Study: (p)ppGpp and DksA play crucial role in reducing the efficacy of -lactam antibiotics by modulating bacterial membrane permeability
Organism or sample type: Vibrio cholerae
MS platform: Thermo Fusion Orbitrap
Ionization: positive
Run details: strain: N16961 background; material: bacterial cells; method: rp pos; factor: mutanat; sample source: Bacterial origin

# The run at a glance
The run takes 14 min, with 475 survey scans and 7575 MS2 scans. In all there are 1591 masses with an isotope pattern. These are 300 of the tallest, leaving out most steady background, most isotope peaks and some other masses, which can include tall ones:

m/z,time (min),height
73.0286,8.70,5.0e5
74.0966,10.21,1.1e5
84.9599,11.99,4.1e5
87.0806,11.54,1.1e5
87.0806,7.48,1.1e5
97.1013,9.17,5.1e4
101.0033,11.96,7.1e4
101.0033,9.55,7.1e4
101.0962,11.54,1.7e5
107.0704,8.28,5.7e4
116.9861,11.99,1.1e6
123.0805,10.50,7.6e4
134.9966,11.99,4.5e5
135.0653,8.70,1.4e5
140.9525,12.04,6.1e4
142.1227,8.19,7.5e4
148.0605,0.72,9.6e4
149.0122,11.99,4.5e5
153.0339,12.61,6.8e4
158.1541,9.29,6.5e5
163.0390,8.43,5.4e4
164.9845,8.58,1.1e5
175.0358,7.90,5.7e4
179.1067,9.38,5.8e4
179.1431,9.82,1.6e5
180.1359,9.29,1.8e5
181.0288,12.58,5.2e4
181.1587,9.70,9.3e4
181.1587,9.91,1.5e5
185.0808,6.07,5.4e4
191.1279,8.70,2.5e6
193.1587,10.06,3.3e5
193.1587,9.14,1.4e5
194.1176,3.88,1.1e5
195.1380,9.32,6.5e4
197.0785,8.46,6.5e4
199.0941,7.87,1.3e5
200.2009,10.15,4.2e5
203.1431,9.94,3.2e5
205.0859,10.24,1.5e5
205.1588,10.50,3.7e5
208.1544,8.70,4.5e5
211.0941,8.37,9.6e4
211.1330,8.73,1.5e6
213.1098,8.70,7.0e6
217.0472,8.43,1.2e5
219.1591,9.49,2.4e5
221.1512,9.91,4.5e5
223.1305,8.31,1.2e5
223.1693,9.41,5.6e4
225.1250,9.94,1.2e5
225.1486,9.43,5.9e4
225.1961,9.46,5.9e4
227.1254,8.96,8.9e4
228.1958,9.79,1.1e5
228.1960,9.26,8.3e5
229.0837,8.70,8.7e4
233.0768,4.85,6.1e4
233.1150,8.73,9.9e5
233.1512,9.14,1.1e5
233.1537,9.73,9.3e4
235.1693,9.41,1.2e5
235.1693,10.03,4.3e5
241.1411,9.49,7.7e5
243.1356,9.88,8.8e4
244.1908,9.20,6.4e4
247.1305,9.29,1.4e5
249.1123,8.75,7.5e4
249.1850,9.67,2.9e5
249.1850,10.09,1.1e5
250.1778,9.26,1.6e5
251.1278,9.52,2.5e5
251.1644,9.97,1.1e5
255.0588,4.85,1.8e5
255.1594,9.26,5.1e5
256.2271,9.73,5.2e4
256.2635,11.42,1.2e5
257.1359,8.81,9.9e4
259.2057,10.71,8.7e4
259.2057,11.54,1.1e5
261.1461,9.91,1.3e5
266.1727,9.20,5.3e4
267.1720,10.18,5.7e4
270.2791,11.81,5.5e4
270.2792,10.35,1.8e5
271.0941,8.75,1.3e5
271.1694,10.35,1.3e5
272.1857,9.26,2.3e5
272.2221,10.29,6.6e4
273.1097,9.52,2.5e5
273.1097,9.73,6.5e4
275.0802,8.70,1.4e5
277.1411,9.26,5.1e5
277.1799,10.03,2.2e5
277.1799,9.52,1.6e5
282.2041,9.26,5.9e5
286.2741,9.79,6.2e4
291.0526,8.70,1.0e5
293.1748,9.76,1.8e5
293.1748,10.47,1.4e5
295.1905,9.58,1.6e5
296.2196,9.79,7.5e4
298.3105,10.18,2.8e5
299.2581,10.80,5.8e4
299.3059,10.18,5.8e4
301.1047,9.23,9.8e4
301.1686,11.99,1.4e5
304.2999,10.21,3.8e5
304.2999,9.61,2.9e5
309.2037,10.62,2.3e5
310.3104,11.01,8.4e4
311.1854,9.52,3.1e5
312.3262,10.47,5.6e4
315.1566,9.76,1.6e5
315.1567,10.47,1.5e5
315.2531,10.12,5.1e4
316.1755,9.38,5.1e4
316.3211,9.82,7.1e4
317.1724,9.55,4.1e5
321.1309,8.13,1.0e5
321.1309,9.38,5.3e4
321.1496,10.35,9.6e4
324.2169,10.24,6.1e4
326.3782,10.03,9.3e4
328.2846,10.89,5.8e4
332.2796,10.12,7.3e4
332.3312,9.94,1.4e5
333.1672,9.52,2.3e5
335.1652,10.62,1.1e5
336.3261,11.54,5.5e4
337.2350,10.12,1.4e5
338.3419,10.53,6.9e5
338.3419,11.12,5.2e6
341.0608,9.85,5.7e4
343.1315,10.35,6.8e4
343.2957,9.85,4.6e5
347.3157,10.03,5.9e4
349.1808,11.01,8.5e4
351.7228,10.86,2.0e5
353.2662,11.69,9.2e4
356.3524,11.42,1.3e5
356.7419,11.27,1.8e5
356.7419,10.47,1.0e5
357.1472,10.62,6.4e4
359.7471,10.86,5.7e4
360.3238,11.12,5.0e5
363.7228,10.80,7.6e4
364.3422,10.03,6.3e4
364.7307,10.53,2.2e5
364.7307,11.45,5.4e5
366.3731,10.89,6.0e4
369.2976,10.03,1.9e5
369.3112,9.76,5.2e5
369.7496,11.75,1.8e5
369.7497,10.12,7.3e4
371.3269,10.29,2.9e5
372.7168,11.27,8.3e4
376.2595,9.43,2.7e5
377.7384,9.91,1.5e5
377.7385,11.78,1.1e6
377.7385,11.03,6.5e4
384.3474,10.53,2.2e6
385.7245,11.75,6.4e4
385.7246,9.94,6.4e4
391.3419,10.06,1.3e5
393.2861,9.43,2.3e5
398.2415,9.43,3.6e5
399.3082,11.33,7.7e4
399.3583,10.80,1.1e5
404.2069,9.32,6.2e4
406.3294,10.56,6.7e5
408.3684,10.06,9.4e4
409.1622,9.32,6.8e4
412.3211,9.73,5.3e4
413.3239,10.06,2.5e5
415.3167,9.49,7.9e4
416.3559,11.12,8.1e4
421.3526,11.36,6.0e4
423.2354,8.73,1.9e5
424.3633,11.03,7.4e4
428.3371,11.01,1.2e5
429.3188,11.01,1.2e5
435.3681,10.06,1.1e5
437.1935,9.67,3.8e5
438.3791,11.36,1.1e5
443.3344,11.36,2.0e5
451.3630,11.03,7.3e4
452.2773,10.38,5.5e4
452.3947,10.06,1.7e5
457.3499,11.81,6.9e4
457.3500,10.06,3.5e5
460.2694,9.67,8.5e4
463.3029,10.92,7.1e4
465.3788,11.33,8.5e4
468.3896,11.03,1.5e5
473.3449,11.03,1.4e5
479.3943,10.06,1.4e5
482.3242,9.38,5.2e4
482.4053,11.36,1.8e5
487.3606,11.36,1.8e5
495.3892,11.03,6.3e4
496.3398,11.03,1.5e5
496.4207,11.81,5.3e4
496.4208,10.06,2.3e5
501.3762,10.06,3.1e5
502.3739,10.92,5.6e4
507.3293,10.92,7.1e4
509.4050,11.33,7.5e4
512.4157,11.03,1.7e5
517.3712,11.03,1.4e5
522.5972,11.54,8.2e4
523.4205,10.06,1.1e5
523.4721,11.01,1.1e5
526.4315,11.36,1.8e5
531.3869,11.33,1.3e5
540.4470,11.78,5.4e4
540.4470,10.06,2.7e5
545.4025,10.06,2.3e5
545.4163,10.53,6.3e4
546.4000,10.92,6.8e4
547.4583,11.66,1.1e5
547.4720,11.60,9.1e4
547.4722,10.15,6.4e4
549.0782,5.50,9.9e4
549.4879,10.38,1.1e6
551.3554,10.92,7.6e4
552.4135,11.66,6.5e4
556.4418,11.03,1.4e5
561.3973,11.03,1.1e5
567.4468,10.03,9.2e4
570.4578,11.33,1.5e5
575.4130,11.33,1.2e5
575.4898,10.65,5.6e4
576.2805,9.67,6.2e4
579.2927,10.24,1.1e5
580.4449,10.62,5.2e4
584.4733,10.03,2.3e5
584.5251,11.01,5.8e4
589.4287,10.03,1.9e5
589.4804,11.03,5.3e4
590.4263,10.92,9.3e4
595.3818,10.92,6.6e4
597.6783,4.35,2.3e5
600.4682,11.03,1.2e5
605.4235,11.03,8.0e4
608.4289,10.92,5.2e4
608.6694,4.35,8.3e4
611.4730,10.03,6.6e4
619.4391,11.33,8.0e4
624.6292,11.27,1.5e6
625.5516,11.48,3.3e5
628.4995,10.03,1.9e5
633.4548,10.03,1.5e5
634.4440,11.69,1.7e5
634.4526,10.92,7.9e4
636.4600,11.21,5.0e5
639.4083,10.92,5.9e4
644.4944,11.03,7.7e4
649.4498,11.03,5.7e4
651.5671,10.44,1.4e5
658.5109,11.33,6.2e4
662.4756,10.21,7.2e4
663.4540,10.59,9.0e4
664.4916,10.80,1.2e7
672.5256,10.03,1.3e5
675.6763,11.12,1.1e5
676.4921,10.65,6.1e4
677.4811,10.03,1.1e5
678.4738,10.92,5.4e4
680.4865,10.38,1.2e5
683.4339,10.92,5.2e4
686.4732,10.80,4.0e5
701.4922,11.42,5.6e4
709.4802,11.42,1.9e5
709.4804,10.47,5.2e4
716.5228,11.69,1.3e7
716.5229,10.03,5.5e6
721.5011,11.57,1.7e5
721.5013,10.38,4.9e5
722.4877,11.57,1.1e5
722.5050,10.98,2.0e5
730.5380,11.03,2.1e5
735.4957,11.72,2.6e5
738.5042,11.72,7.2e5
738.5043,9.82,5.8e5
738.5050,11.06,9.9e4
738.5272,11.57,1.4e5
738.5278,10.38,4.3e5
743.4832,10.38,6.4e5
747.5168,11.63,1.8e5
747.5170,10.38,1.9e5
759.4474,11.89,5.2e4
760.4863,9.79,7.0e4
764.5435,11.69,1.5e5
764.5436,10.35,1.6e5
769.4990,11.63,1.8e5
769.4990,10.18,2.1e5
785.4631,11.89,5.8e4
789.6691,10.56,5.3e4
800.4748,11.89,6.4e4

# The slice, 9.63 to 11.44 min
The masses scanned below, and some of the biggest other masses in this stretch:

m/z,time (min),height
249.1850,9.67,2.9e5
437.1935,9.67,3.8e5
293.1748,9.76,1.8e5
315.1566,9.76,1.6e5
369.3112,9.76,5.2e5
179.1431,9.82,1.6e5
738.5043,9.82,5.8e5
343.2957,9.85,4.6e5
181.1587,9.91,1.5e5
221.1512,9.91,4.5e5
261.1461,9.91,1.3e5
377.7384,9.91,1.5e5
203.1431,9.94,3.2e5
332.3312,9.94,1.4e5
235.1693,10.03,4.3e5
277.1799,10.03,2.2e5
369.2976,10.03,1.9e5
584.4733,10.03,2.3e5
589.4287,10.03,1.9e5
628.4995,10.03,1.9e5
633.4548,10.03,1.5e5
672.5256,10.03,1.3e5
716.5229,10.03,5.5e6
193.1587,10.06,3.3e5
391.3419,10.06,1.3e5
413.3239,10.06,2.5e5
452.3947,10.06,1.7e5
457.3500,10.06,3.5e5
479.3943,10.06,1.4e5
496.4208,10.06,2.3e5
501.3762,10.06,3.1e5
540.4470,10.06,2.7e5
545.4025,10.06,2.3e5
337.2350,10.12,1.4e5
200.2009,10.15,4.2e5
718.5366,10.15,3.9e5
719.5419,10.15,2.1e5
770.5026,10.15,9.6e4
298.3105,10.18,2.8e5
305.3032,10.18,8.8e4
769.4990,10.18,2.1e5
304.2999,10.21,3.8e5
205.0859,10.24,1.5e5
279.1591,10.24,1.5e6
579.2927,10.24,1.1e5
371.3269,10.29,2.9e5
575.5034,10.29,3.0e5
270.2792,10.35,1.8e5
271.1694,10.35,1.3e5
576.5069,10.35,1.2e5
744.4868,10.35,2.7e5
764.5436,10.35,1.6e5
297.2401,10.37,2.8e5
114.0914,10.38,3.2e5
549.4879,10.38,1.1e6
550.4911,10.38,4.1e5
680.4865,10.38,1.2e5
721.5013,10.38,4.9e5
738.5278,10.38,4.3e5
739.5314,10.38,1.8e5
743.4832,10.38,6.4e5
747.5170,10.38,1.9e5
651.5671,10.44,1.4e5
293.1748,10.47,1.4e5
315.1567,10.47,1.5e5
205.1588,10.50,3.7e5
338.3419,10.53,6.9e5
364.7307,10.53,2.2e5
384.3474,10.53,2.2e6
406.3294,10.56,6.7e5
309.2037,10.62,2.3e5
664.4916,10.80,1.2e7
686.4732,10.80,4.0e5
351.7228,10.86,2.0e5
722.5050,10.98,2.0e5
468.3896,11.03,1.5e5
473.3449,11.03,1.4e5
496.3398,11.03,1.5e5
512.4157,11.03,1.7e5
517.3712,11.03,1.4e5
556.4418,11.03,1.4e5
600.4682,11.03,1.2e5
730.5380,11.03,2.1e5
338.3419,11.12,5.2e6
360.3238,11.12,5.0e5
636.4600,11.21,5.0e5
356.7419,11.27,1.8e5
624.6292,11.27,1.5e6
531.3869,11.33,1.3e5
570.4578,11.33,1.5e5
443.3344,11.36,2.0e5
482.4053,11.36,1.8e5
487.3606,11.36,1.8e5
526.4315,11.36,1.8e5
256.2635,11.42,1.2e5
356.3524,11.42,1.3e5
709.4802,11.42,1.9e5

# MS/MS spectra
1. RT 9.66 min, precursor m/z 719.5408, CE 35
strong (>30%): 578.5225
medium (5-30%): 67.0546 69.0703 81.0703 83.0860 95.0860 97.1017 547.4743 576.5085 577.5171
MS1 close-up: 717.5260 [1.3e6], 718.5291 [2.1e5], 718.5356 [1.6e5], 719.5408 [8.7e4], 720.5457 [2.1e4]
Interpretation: Ion formula C39H77NO8P+; adduct and structure open. Class: Glycerophospholipids. The selected precursor is its M+1 isotope peak.

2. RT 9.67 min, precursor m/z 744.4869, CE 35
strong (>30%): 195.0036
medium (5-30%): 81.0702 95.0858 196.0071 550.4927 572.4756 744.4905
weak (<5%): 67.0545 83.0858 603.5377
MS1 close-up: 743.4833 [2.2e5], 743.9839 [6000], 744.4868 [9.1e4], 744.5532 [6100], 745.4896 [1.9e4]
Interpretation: Best ion formula, uncertain: C38H73NaO10P+.

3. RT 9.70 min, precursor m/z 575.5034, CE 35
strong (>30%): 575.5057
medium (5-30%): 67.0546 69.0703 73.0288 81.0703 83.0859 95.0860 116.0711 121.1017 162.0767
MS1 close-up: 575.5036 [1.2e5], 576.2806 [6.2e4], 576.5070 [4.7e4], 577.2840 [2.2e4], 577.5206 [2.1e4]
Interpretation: Best ion formula, uncertain: C37H67O4+. This spectrum alone may not be enough to confirm it.
Assigned peaks:
- 67.0546 C5H7+
- 69.0703 C5H9+
- 73.0288 C3H5O2+
- 81.0703 C6H9+
- 83.0859 C6H11+
- 95.0860 C7H11+
- 121.1017 C9H13+
- 575.5057 C37H67O4+ precursor

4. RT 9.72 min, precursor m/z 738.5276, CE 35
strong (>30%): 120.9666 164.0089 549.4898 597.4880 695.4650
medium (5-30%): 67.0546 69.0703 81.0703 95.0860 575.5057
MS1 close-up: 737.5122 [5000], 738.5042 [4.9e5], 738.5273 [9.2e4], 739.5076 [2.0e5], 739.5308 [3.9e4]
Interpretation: Ion formula C38H77NO10P+; adduct and structure open. Class: Glycerophospholipids. The spectrum may be mixed.
Assigned peaks:
- 67.0546 C5H7+
- 69.0703 C5H9+
- 81.0703 C6H9+
- 95.0860 C7H11+
- 549.4898 C35H65O4+
- 575.5057 C37H67O4+
- 597.4880 C32H70O7P+ (C6H7NO3 lost)

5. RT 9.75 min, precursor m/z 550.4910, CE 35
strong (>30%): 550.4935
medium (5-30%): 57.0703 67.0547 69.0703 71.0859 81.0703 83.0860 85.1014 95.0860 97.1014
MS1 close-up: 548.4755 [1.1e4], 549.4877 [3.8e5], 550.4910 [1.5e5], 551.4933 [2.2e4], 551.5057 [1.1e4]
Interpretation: Best ion formula, uncertain: C35H65O4+.

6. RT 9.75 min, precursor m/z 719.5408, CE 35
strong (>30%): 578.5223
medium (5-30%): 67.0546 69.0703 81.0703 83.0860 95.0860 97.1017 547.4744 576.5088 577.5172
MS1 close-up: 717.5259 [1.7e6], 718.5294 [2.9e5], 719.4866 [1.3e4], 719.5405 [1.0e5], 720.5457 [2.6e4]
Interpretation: Ion formula C39H77NO8P+; adduct and structure open. Class: Glycerophospholipids. The selected precursor is its M+1 isotope peak.

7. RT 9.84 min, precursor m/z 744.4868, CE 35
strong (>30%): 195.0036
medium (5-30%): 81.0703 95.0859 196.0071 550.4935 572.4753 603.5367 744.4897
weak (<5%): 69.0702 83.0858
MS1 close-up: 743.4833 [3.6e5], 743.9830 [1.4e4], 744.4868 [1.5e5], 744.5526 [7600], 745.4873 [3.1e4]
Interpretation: Best ion formula, uncertain: C38H73NaO10P+.

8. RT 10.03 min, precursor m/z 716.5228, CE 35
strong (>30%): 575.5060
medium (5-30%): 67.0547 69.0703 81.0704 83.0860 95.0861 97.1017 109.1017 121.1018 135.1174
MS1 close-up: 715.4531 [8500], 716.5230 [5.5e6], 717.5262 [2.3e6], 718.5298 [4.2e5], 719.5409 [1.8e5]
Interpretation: Fragments are those of a phosphatidylethanolamine. Mass fits PE 34:2, C39H74NO8P, as [M+H]+. Only the total of carbons and double bonds is known.
Assigned peaks:
- 67.0547 C5H7+
- 69.0703 C5H9+
- 81.0704 C6H9+
- 83.0860 C6H11+
- 95.0861 C7H11+
- 97.1017 C7H13+
- 109.1017 C8H13+
- 121.1018 C9H13+
- 135.1174 C10H15+
- 575.5060 C37H67O4+ (C2H8NO4P lost)

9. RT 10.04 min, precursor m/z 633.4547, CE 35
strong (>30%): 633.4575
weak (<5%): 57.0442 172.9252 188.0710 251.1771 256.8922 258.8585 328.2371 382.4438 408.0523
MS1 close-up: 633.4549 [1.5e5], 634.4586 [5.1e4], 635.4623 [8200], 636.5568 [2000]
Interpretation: Ion formula C32H66NaO10+; adduct and structure open. This ion alone may not settle the call.

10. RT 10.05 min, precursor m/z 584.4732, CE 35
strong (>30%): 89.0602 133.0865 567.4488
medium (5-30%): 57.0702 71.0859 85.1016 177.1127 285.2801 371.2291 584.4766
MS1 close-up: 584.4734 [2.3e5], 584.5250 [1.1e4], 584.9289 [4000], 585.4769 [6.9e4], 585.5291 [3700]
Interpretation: Tentatively CCCCCCCCCCCCCCOCCOCCOCCOCCOCCOCCOCCOCCO or a related isomer (C30H62O9, [M+NH4]+). Class: Organooxygen compounds.
Assigned peaks:
- 57.0702 C4H9+
- 71.0859 C5H11+
- 85.1016 C6H13+
- 89.0602 C4H9O2+
- 133.0865 C6H13O3+
- 177.1127 C8H17O4+
- 285.2801 C18H37O2+
- 371.2291 C16H35O9+
- 567.4488 C30H63O9+ (NH3 lost)
- 584.4766 C30H66NO9+ precursor

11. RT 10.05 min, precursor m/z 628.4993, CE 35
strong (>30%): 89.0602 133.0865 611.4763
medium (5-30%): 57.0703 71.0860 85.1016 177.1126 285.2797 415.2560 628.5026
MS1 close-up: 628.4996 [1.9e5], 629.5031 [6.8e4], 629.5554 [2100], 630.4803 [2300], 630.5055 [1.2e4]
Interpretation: Comes out with scan 9, and together they fit one molecule, C32H66O10, as [M+Na]+ there and [M+NH4]+ here. So this ion is probably C32H70NO10+.
Assigned peaks:
- 57.0703 C4H9+
- 71.0860 C5H11+
- 85.1016 C6H13+
- 89.0602 C4H9O2+
- 133.0865 C6H13O3+
- 177.1126 C8H17O4+
- 285.2797 C18H37O2+
- 415.2560 C18H39O10+
- 611.4763 C32H67O10+ (NH3 lost)
- 628.5026 C32H70NO10+ precursor

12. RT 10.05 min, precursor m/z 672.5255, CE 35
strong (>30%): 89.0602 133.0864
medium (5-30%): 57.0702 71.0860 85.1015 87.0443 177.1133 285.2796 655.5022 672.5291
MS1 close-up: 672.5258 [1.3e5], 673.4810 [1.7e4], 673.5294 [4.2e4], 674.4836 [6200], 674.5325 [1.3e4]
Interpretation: Tentatively CCCCCCCCCCCCCCOCCOCCOCCOCCOCCOCCOCCOCCOCCOCCO or a related isomer (C34H70O11, [M+NH4]+). Class: Organooxygen compounds.
Assigned peaks:
- 57.0702 C4H9+
- 71.0860 C5H11+
- 85.1015 C6H13+
- 87.0443 C4H7O2+
- 89.0602 C4H9O2+
- 133.0864 C6H13O3+
- 177.1133 C8H17O4+
- 285.2796 C18H37O2+
- 655.5022 C34H71O11+ (NH3 lost)
- 672.5291 C34H74NO11+ precursor

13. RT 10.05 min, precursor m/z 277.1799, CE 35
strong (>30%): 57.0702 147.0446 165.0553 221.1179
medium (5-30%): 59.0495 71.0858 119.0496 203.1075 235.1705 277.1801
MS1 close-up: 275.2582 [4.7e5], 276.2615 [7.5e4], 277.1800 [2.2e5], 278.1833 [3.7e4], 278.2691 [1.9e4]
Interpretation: Ion formula C17H25O3+; adduct and structure open. Class: Cinnamic acids and derivatives.
Assigned peaks:
- 57.0702 C4H9+
- 59.0495 C3H7O+
- 71.0858 C5H11+
- 119.0496 C8H7O+ (C9H18O2 lost)
- 147.0446 C9H7O2+ (C8H18O lost)
- 165.0553 C9H9O3+ (C8H16 lost)
- 203.1075 C13H15O2+ (C4H10O lost)
- 221.1179 C13H17O3+ (C4H8 lost)
- 235.1705 C15H23O2+ (C2H2O lost)
- 277.1801 C17H25O3+ precursor

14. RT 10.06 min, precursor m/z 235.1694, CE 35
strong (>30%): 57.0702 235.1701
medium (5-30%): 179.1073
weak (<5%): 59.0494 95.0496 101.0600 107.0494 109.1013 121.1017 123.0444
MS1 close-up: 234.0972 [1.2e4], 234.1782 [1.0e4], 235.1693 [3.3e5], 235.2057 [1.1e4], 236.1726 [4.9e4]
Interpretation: Ion formula C15H23O2+; adduct and structure open.
Assigned peaks:
- 57.0702 C4H9+ (C11H14O2 lost)
- 59.0494 C3H7O+ (C12H16O lost)
- 101.0600 C5H9O2+ (C10H14 lost)
- 121.1017 C9H13+ (C6H10O2 lost)
- 123.0444 C7H7O2+ (C8H16 lost)
- 179.1073 C11H15O2+ (C4H8 lost)
- 235.1701 C15H23O2+ precursor

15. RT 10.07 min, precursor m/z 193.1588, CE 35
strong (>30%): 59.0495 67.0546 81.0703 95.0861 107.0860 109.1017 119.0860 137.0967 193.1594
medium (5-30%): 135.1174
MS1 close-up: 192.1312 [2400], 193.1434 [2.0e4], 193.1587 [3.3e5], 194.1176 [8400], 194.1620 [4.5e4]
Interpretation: Ion formula C13H21O+; adduct and structure open.
Assigned peaks:
- 59.0495 C3H7O+ (C10H14 lost)
- 67.0546 C5H7+ (C8H14O lost)
- 81.0703 C6H9+ (C7H12O lost)
- 95.0861 C7H11+ (C6H10O lost)
- 107.0860 C8H11+ (C5H10O lost)
- 109.1017 C8H13+ (C5H8O lost)
- 119.0860 C9H11+ (C4H10O lost)
- 135.1174 C10H15+ (C3H6O lost)
- 137.0967 C9H13O+ (C4H8 lost)
- 193.1594 C13H21O+ precursor

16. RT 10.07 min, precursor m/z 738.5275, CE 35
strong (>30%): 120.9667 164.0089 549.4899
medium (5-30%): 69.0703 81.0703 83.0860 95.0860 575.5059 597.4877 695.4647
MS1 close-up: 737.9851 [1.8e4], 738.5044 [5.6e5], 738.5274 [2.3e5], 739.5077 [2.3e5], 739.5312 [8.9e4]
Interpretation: C38H77NO10P+; most likely C38H73O10P as [M+NH4]+. No structure assigned. Class: Glycerophospholipids.
Assigned peaks:
- 69.0703 C5H9+
- 81.0703 C6H9+
- 83.0860 C6H11+
- 95.0860 C7H11+
- 549.4899 C35H65O4+
- 575.5059 C37H67O4+
- 597.4877 C32H70O7P+ (C6H7NO3 lost)

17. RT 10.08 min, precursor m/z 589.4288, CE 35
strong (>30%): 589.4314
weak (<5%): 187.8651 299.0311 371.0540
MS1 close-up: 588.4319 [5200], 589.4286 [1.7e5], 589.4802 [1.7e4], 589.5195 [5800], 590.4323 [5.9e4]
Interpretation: Appears at about the same time as scan 10, and together they fit one molecule, C30H62O9, as [M+NH4]+ there and [M+Na]+ here. So this ion is probably C30H62NaO9+.

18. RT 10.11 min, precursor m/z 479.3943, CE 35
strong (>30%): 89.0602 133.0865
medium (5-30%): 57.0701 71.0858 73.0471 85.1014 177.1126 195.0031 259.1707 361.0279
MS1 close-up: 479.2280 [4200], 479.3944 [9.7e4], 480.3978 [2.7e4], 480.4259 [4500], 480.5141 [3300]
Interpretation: Tentatively 3,6,9,12,15,18-Hexaoxadotriacontan-1-ol, CCCCCCCCCCCCCCOCCOCCOCCOCCOCCOCCO or a related isomer (C26H54O7, [M+H]+). Class: Organooxygen compounds.
Assigned peaks:
- 57.0701 C4H9+
- 71.0858 C5H11+
- 85.1014 C6H13+

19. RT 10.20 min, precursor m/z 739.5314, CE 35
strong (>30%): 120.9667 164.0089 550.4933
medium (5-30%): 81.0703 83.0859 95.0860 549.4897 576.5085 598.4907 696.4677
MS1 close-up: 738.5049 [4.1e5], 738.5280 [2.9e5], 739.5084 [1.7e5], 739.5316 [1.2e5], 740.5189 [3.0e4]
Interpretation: Ion formula C38H77NO10P+; adduct and structure open. The selected precursor is its M+1 isotope peak. The spectrum may be mixed.

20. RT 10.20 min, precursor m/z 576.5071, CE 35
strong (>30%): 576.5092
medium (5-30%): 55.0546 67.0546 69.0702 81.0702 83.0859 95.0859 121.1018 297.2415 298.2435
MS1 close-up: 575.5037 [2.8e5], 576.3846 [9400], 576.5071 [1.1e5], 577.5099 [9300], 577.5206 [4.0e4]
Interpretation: Best ion formula, uncertain: C37H67O4+.

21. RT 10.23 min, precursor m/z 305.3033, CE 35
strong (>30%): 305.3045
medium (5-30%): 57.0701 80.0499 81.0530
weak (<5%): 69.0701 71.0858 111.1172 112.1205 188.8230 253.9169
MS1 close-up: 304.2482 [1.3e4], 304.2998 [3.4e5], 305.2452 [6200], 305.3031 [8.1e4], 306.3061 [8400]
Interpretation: [M]+ of C21H38N; probably Cetylpyridinium, CCCCCCCCCCCCCCCC[n+]1ccccc1 or a near isomer. Class: Pyridines and derivatives. The selected precursor is its M+1 isotope peak.

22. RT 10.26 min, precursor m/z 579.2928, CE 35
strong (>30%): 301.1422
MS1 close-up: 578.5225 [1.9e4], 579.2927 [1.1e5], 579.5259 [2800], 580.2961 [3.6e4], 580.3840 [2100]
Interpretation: Best ion formula, uncertain: C32H44NaO8+.
Assigned peaks:
- 301.1422 C16H22NaO4+

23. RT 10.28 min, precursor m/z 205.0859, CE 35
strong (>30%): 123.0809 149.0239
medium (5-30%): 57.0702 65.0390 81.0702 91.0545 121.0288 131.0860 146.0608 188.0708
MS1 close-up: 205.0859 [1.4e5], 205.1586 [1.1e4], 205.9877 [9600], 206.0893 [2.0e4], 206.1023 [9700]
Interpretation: [M+H-H2O]+ of C12H14O4; best candidate, uncertain: Monobutyl phthalate, CCCCOC(=O)c1ccccc1C(=O)O. Class: Benzene and substituted derivatives.
Ranked candidates for C12H14O4 [M+H-H2O]+:
- Monobutyl phthalate, CCCCOC(=O)c1ccccc1C(=O)O: 57%
- Diethyl phthalate, CCOC(=O)c1ccccc1C(=O)OCC: 4%
- something else: 39%
Assigned peaks:
- 57.0702 C4H9+ (C8H4O3 lost)
- 65.0390 C5H5+ (C7H8O3 lost)
- 81.0702 C6H9+ (C6H4O3 lost)
- 91.0545 C7H7+ (C5H6O3 lost)
- 121.0288 C7H5O2+ (C5H8O lost)
- 123.0809 C8H11O+ (C4H2O2 lost)
- 131.0860 C10H11+ (C2H2O3 lost)
- 149.0239 C8H5O3+ (C4H8 lost)

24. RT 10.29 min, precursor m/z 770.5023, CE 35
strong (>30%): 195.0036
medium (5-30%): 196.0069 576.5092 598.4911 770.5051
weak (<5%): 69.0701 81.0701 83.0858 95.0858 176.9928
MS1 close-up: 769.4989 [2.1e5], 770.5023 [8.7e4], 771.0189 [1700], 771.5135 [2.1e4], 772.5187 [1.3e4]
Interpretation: Best ion formula, uncertain: C40H75NaO10P+.

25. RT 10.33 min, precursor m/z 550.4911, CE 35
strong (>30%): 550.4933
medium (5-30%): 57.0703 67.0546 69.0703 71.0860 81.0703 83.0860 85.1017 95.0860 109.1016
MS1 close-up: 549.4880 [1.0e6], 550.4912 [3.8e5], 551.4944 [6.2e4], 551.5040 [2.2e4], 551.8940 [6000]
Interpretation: Best ion formula, uncertain: C35H65O4+.

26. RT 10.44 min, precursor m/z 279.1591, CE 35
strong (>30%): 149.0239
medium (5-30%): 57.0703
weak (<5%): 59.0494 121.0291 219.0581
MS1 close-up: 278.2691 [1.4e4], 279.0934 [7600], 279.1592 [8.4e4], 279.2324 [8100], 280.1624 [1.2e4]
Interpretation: [M+H]+ of C16H22O4; probably Dibutyl phthalate, CCCCOC(=O)c1ccccc1C(=O)OCCCC or a near isomer. Class: Benzene and substituted derivatives.
Assigned peaks:
- 57.0703 C4H9+
- 149.0239 C8H5O3+ (C8H18O lost)

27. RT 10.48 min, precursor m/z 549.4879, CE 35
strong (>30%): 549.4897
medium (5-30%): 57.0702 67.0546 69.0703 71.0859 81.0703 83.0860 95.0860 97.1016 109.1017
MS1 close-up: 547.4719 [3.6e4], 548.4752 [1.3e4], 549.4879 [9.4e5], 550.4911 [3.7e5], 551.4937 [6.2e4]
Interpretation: Ion formula C35H65O4+; adduct and structure open. Class: Glycerolipids.
Assigned peaks:
- 57.0702 C4H9+
- 67.0546 C5H7+
- 69.0703 C5H9+
- 71.0859 C5H11+
- 81.0703 C6H9+
- 83.0860 C6H11+
- 95.0860 C7H11+
- 97.1016 C7H13+
- 109.1017 C8H13+
- 549.4897 C35H65O4+ precursor

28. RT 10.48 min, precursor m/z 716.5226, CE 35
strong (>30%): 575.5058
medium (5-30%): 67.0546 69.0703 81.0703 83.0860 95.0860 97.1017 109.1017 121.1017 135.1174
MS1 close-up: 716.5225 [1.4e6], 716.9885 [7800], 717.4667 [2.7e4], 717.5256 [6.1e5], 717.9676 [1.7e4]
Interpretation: PE 34:2, C39H74NO8P, [M+H]+; phosphatidylethanolamine by its class-specific fragments.
Assigned peaks:
- 67.0546 C5H7+
- 69.0703 C5H9+
- 81.0703 C6H9+
- 83.0860 C6H11+
- 95.0860 C7H11+
- 97.1017 C7H13+
- 109.1017 C8H13+
- 121.1017 C9H13+
- 135.1174 C10H15+
- 575.5058 C37H67O4+ (C2H8NO4P lost)

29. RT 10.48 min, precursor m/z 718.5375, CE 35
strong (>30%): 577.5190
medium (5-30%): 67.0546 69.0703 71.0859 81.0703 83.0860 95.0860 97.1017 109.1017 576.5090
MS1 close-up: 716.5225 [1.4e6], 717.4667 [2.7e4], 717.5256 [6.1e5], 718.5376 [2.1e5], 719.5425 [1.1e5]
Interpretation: [M+H]+ of PE 34:1, C39H76NO8P (rule-based lipid annotation).
Assigned peaks:
- 67.0546 C5H7+
- 69.0703 C5H9+
- 71.0859 C5H11+
- 81.0703 C6H9+
- 83.0860 C6H11+
- 95.0860 C7H11+
- 97.1017 C7H13+
- 109.1017 C8H13+

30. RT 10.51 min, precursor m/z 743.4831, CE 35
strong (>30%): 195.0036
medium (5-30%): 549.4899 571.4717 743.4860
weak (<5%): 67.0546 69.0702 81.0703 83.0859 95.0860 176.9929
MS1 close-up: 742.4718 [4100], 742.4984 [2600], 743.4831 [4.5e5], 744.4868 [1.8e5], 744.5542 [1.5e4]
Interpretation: This mass peaks at the same time as that of scan 16, and together they fit one molecule, C38H73O10P, as [M+NH4]+ there and [M+Na]+ here. That would make the ion C38H73NaO10P+.
Assigned peaks:
- 81.0703 C6H9+
- 95.0860 C7H11+
- 195.0036 C3H9NaO6P+
- 549.4899 C35H65O4+ (C3H8NaO6P lost)
- 571.4717 C35H64NaO4+ (C3H9O6P lost)
- 743.4860 C38H73NaO10P+ precursor

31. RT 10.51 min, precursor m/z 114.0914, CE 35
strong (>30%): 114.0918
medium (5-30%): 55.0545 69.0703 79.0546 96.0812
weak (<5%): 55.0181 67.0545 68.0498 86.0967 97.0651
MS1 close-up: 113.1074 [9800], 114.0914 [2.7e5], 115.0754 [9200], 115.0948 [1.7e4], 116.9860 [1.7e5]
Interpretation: Ion formula C6H12NO+; adduct and structure open.
Assigned peaks:
- 55.0181 C3H3O+ (C3H9N lost)
- 55.0545 C4H7+ (C2H5NO lost)
- 67.0545 C5H7+ (CH5NO lost)
- 68.0498 C4H6N+ (C2H6O lost)
- 69.0703 C5H9+ (CH3NO lost)
- 79.0546 C6H7+ (H2O + NH3 lost)
- 86.0967 C5H12N+ (CO lost)
- 96.0812 C6H10N+ (H2O lost)
- 97.0651 C6H9O+ (NH3 lost)
- 114.0918 C6H12NO+ precursor

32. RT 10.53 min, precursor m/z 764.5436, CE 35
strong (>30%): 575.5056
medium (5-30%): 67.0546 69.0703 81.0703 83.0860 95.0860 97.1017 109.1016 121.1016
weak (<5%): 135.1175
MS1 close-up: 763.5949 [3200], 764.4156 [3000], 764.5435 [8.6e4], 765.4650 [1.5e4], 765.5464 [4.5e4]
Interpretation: phosphatidylglycerol (or its isomer BMP); PG 34:2; C40H75O10P; [M+NH4]+. Only the total of carbons and double bonds is known.
Assigned peaks:
- 67.0546 C5H7+
- 69.0703 C5H9+
- 81.0703 C6H9+
- 83.0860 C6H11+
- 95.0860 C7H11+
- 97.1017 C7H13+
- 109.1016 C8H13+
- 121.1016 C9H13+
- 135.1175 C10H15+
- 575.5056 C37H67O4+

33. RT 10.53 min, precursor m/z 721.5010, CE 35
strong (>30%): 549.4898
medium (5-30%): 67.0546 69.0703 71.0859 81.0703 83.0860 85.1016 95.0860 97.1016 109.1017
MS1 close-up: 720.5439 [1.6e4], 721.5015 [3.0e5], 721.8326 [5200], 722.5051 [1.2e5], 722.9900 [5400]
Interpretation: This mass peaks at the same time as that of scan 16, and the two masses fit one molecule, C38H73O10P, as [M+NH4]+ there and [M+H]+ here. The ion is then C38H74O10P+.
Assigned peaks:
- 67.0546 C5H7+
- 69.0703 C5H9+
- 71.0859 C5H11+
- 81.0703 C6H9+
- 83.0860 C6H11+
- 85.1016 C6H13+
- 95.0860 C7H11+
- 97.1016 C7H13+
- 109.1017 C8H13+
- 549.4898 C35H65O4+ (C3H9O6P lost)

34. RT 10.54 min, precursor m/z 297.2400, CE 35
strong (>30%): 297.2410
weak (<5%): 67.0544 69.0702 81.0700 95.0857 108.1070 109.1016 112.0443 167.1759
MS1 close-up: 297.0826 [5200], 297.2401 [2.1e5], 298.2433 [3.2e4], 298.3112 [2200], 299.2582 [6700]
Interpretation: C16H34NaO3+; most likely C16H34O3 as [M+Na]+. No structure assigned. This ion alone may not settle the call.
Assigned peaks:
- 67.0544 C5H7+
- 69.0702 C5H9+
- 81.0700 C6H9+
- 95.0857 C7H11+
- 109.1016 C8H13+
- 297.2410 C16H34NaO3+ precursor

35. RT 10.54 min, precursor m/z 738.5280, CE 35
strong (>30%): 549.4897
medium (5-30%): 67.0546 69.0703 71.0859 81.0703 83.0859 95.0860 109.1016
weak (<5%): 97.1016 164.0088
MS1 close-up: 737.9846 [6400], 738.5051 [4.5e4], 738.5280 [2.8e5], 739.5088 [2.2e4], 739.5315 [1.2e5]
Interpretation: Fragments are those of a phosphatidylglycerol (or its isomer BMP). Mass fits PG 32:1, C38H73O10P, as [M+NH4]+. Sum composition; the individual chains are not resolved.
Assigned peaks:
- 67.0546 C5H7+
- 69.0703 C5H9+
- 71.0859 C5H11+
- 81.0703 C6H9+
- 83.0859 C6H11+
- 95.0860 C7H11+
- 97.1016 C7H13+
- 109.1016 C8H13+
- 549.4897 C35H65O4+

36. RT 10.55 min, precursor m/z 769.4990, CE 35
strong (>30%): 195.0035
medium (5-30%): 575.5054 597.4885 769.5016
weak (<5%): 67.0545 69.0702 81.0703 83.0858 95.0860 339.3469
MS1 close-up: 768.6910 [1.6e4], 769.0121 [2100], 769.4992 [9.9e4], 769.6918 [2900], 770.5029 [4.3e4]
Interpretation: C40H75NaO10P+; most likely C40H75O10P as [M+Na]+. No structure assigned. Class: Glycerophospholipids.
Assigned peaks:
- 81.0703 C6H9+
- 95.0860 C7H11+
- 195.0035 C3H9NaO6P+
- 769.5016 C40H75NaO10P+ precursor

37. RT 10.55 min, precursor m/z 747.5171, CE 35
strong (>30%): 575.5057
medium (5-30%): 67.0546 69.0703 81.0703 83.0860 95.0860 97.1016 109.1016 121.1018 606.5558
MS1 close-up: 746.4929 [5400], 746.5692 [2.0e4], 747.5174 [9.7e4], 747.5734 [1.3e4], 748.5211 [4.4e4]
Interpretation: Appears at about the same time as scan 32, and the two masses fit one molecule, C40H75O10P, as [M+NH4]+ there and [M+H]+ here. The ion is then C40H76O10P+.
Assigned peaks:
- 67.0546 C5H7+
- 69.0703 C5H9+
- 81.0703 C6H9+
- 83.0860 C6H11+
- 95.0860 C7H11+
- 97.1016 C7H13+
- 109.1016 C8H13+
- 121.1018 C9H13+
- 575.5057 C37H67O4+ (C3H9O6P lost)

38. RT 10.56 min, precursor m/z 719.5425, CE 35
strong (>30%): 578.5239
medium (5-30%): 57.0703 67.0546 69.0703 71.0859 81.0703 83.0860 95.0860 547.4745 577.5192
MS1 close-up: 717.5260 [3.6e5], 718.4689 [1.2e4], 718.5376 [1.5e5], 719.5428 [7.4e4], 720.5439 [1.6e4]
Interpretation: Ion formula C39H77NO8P+; adduct and structure open. The selected precursor is its M+1 isotope peak.

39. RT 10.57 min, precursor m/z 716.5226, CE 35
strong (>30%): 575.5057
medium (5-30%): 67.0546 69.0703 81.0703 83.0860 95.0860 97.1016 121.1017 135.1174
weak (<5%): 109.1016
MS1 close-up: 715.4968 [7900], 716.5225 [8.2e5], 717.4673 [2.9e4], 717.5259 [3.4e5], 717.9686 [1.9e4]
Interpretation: phosphatidylethanolamine; PE 34:2; C39H74NO8P; [M+H]+. Sum composition; the individual chains are not resolved.
Assigned peaks:
- 67.0546 C5H7+
- 69.0703 C5H9+
- 81.0703 C6H9+
- 83.0860 C6H11+
- 95.0860 C7H11+
- 97.1016 C7H13+
- 109.1016 C8H13+
- 121.1017 C9H13+
- 135.1174 C10H15+
- 575.5057 C37H67O4+ (C2H8NO4P lost)

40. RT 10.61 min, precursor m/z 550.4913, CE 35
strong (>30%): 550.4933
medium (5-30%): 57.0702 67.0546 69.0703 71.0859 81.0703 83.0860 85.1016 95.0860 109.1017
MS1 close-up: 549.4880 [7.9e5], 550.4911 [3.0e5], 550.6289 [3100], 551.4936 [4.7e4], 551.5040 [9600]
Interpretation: Best ion formula, uncertain: C35H65O4+.

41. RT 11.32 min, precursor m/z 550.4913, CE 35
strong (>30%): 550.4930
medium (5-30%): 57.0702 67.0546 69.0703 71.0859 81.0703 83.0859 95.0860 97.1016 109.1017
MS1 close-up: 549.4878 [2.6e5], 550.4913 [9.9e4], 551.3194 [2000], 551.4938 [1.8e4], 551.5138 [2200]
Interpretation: Best ion formula, uncertain: C35H65O4+.

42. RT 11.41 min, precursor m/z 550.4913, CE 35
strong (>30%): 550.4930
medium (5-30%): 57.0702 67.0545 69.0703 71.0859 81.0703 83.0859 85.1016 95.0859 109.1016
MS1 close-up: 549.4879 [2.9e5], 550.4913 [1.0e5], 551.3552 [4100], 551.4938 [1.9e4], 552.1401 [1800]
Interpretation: Best ion formula, uncertain: C35H65O4+.

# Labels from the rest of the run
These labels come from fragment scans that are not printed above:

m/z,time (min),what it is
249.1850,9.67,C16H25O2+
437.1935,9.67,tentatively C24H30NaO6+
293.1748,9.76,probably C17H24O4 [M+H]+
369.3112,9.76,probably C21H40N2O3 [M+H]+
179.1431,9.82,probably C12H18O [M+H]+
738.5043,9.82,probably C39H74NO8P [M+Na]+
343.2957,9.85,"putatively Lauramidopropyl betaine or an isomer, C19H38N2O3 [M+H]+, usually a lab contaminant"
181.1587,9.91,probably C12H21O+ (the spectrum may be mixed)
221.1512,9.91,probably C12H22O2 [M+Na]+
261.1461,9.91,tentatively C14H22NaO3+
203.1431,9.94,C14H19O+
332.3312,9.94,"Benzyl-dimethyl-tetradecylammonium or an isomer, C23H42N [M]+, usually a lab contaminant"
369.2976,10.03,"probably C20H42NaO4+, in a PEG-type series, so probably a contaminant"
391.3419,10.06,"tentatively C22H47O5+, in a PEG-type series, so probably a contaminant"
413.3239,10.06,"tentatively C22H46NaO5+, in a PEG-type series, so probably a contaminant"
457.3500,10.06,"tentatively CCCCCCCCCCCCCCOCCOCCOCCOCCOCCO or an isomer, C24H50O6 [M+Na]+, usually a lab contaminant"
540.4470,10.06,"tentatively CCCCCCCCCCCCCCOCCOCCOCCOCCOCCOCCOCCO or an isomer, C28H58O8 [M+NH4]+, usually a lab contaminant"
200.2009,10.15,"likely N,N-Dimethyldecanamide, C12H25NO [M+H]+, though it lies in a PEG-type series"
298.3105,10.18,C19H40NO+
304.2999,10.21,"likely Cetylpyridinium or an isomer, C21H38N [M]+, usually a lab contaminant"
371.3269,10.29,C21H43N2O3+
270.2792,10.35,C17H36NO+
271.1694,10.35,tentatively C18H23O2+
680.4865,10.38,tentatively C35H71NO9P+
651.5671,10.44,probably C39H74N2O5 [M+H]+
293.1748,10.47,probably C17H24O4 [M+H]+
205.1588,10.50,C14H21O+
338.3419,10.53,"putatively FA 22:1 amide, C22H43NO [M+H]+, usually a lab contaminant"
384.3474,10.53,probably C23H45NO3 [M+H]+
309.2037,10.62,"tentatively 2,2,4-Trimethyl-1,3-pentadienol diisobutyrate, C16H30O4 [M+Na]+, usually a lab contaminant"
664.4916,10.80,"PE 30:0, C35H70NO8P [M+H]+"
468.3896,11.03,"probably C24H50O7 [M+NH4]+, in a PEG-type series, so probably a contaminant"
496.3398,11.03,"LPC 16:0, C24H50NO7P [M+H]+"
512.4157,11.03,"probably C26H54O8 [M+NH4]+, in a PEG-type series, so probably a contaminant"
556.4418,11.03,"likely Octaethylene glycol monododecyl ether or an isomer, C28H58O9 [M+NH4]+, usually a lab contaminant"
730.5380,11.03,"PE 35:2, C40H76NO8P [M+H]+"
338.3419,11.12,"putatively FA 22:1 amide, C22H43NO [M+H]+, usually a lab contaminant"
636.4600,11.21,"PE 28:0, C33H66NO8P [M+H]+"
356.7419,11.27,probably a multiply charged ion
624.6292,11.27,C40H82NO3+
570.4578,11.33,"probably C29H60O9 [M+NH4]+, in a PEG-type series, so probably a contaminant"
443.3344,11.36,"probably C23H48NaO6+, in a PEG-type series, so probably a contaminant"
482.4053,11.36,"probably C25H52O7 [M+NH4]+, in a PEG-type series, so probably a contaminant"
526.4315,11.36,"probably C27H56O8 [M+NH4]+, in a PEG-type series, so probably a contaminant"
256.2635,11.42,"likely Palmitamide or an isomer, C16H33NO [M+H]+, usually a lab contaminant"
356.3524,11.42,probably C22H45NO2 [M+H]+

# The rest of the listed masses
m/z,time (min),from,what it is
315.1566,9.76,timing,probably [M+Na]+ of the molecule that gives 293.1748 (C17H24O4)
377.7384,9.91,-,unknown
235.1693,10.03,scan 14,C15H23O2+
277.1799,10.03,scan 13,C17H25O3+
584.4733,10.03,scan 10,"tentatively CCCCCCCCCCCCCCOCCOCCOCCOCCOCCOCCOCCOCCO or an isomer, C30H62O9 [M+NH4]+, usually a lab contaminant"
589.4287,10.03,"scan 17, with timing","probably [M+Na]+ of the molecule that gives 584.4733 (tentatively CCCCCCCCCCCCCCOCCOCCOCCOCCOCCOCCOCCOCCO or an isomer), usually a lab contaminant"
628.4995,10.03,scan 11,"probably C32H66O10 [M+NH4]+, in a PEG-type series, so probably a contaminant"
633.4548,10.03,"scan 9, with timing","probably [M+Na]+ of the molecule that gives 628.4995 (C32H66O10), in a PEG-type series, so probably a contaminant"
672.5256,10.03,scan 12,"tentatively CCCCCCCCCCCCCCOCCOCCOCCOCCOCCOCCOCCOCCOCCOCCO or an isomer, C34H70O11 [M+NH4]+, usually a lab contaminant"
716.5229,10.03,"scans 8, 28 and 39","PE 34:2, C39H74NO8P [M+H]+"
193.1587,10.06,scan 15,C13H21O+
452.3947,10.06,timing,"probably [M+NH4]+ of the molecule that gives 457.3500 (tentatively CCCCCCCCCCCCCCOCCOCCOCCOCCOCCO or an isomer), usually a lab contaminant"
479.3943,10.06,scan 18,"tentatively 3,6,9,12,15,18-Hexaoxadotriacontan-1-ol or an isomer, C26H54O7 [M+H]+, usually a lab contaminant"
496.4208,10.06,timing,"probably [M+NH4]+ of the molecule that gives 479.3943 (tentatively 3,6,9,12,15,18-Hexaoxadotriacontan-1-ol or an isomer), usually a lab contaminant"
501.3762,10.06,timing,"probably [M+Na]+ of the molecule that gives 479.3943 (tentatively 3,6,9,12,15,18-Hexaoxadotriacontan-1-ol or an isomer), usually a lab contaminant"
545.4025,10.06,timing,"probably [M+Na]+ of the molecule that gives 540.4470 (tentatively CCCCCCCCCCCCCCOCCOCCOCCOCCOCCOCCOCCO or an isomer), usually a lab contaminant"
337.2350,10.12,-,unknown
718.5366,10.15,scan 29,"PE 34:1, C39H76NO8P [M+H]+"
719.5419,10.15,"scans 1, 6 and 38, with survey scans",probably an isotope peak of 718.5366
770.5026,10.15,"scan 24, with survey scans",probably an isotope peak of 769.4990
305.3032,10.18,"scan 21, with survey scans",probably an isotope peak of 304.2999
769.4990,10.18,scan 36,probably C40H75O10P [M+Na]+
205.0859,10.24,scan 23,"tentatively Monobutyl phthalate, C12H14O4 [M+H-H2O]+, usually a lab contaminant"
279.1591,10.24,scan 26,"likely Dibutyl phthalate or an isomer, C16H22O4 [M+H]+, usually a lab contaminant"
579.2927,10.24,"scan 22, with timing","probably [2M+Na]+ of the molecule that gives 279.1591 (likely Dibutyl phthalate or an isomer), usually a lab contaminant"
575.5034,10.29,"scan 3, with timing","C37H67O4+, probably an in-source fragment of the molecule that gives 764.5436 (PG 34:2 or its isomer BMP)"
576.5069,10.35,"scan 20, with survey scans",probably an isotope peak of 575.5034
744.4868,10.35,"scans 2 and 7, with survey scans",probably an isotope peak of 743.4832
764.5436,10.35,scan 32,"PG 34:2 or its isomer BMP, C40H75O10P [M+NH4]+"
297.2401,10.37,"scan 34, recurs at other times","probably C16H34O3 [M+Na]+ (perhaps background, or a peak's tail)"
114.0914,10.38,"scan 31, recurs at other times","C6H12NO+ (perhaps background, or a peak's tail)"
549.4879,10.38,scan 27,C35H65O4+
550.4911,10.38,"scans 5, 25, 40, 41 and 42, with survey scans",probably an isotope peak of 549.4879
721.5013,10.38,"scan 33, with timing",probably [M+H]+ of the molecule that gives 738.5278 (PG 32:1 or its isomer BMP)
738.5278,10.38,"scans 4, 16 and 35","PG 32:1 or its isomer BMP, C38H73O10P [M+NH4]+"
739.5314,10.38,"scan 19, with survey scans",probably an isotope peak of 738.5278
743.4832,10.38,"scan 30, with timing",probably [M+Na]+ of the molecule that gives 738.5278 (PG 32:1 or its isomer BMP)
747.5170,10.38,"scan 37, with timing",probably [M+H]+ of the molecule that gives 764.5436 (PG 34:2 or its isomer BMP)
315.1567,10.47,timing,probably [M+Na]+ of the molecule that gives 293.1748 (C17H24O4)
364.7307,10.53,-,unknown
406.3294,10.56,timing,probably [M+Na]+ of the molecule that gives 384.3474 (C23H45NO3)
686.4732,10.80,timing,probably [M+Na]+ of the molecule that gives 664.4916 (PE 30:0)
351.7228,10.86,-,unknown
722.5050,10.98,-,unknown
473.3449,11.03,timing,"probably [M+Na]+ of the molecule that gives 468.3896 (C24H50O7), in a PEG-type series, so probably a contaminant"
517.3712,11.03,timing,"probably [M+Na]+ of the molecule that gives 512.4157 (C26H54O8), in a PEG-type series, so probably a contaminant"
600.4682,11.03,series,"likely a PEG-type polymer or detergent, in a series with steps of C2H4O"
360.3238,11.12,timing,"probably [M+Na]+ of the molecule that gives 338.3419 (putatively FA 22:1 amide), usually a lab contaminant"
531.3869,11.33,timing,"probably [M+Na]+ of the molecule that gives 526.4315 (C27H56O8), in a PEG-type series, so probably a contaminant"
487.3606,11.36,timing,"probably [M+Na]+ of the molecule that gives 482.4053 (C25H52O7), in a PEG-type series, so probably a contaminant"
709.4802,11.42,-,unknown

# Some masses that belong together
- At 9.76 min, 2 masses probably come from one molecule, C17H24O4: 293.1748 [M+H]+ and 315.1566 [M+Na]+.
- At 10.03 min, 2 masses probably come from one molecule, tentatively CCCCCCCCCCCCCCOCCOCCOCCOCCOCCOCCOCCOCCO or an isomer (C30H62O9), usually a lab contaminant: 584.4733 [M+NH4]+ and 589.4287 [M+Na]+.
- At 10.03 min, 2 masses probably come from one molecule, C32H66O10, in a PEG-type series, so probably a contaminant: 628.4995 [M+NH4]+ and 633.4548 [M+Na]+.
- At 10.06 min, 3 masses probably come from one molecule, tentatively 3,6,9,12,15,18-Hexaoxadotriacontan-1-ol or an isomer (C26H54O7), usually a lab contaminant: 479.3943 [M+H]+, 501.3762 [M+Na]+ and 496.4208 [M+NH4]+.
- At 10.06 min, 2 masses probably come from one molecule, tentatively CCCCCCCCCCCCCCOCCOCCOCCOCCOCCO or an isomer (C24H50O6), usually a lab contaminant: 457.3500 [M+Na]+ and 452.3947 [M+NH4]+.
- At 10.06 min, 2 masses probably come from one molecule, tentatively CCCCCCCCCCCCCCOCCOCCOCCOCCOCCOCCOCCO or an isomer (C28H58O8), usually a lab contaminant: 540.4470 [M+NH4]+ and 545.4025 [M+Na]+.
- At 10.24 min, 2 masses probably come from one molecule, likely Dibutyl phthalate or an isomer (C16H22O4), usually a lab contaminant: 279.1591 [M+H]+ and 579.2927 [2M+Na]+.
- At 10.35 min, 3 masses probably come from one molecule, PG 34:2 or its isomer BMP (C40H75O10P): 764.5436 [M+NH4]+, 747.5170 [M+H]+ and 575.5034 fragment.
- At 10.38 min, 3 masses probably come from one molecule, PG 32:1 or its isomer BMP (C38H73O10P): 738.5278 [M+NH4]+, 721.5013 [M+H]+ and 743.4832 [M+Na]+.
- At 10.47 min, 2 masses probably come from one molecule, C17H24O4: 293.1748 [M+H]+ and 315.1567 [M+Na]+.
- At 10.53 min, 2 masses probably come from one molecule, C23H45NO3: 384.3474 [M+H]+ and 406.3294 [M+Na]+.
- At 10.80 min, 2 masses probably come from one molecule, PE 30:0 (C35H70NO8P): 664.4916 [M+H]+ and 686.4732 [M+Na]+.
- At 11.03 min, 2 masses probably come from one molecule, C26H54O8, in a PEG-type series, so probably a contaminant: 512.4157 [M+NH4]+ and 517.3712 [M+Na]+.
- At 11.03 min, 2 masses probably come from one molecule, C24H50O7, in a PEG-type series, so probably a contaminant: 468.3896 [M+NH4]+ and 473.3449 [M+Na]+.
- At 11.12 min, 2 masses probably come from one molecule, putatively FA 22:1 amide (C22H43NO), usually a lab contaminant: 338.3419 [M+H]+ and 360.3238 [M+Na]+.
- At 11.36 min, 2 masses probably come from one molecule, C25H52O7, in a PEG-type series, so probably a contaminant: 482.4053 [M+NH4]+ and 487.3606 [M+Na]+.
- At 11.36 min, 2 masses probably come from one molecule, C27H56O8, in a PEG-type series, so probably a contaminant: 526.4315 [M+NH4]+ and 531.3869 [M+Na]+.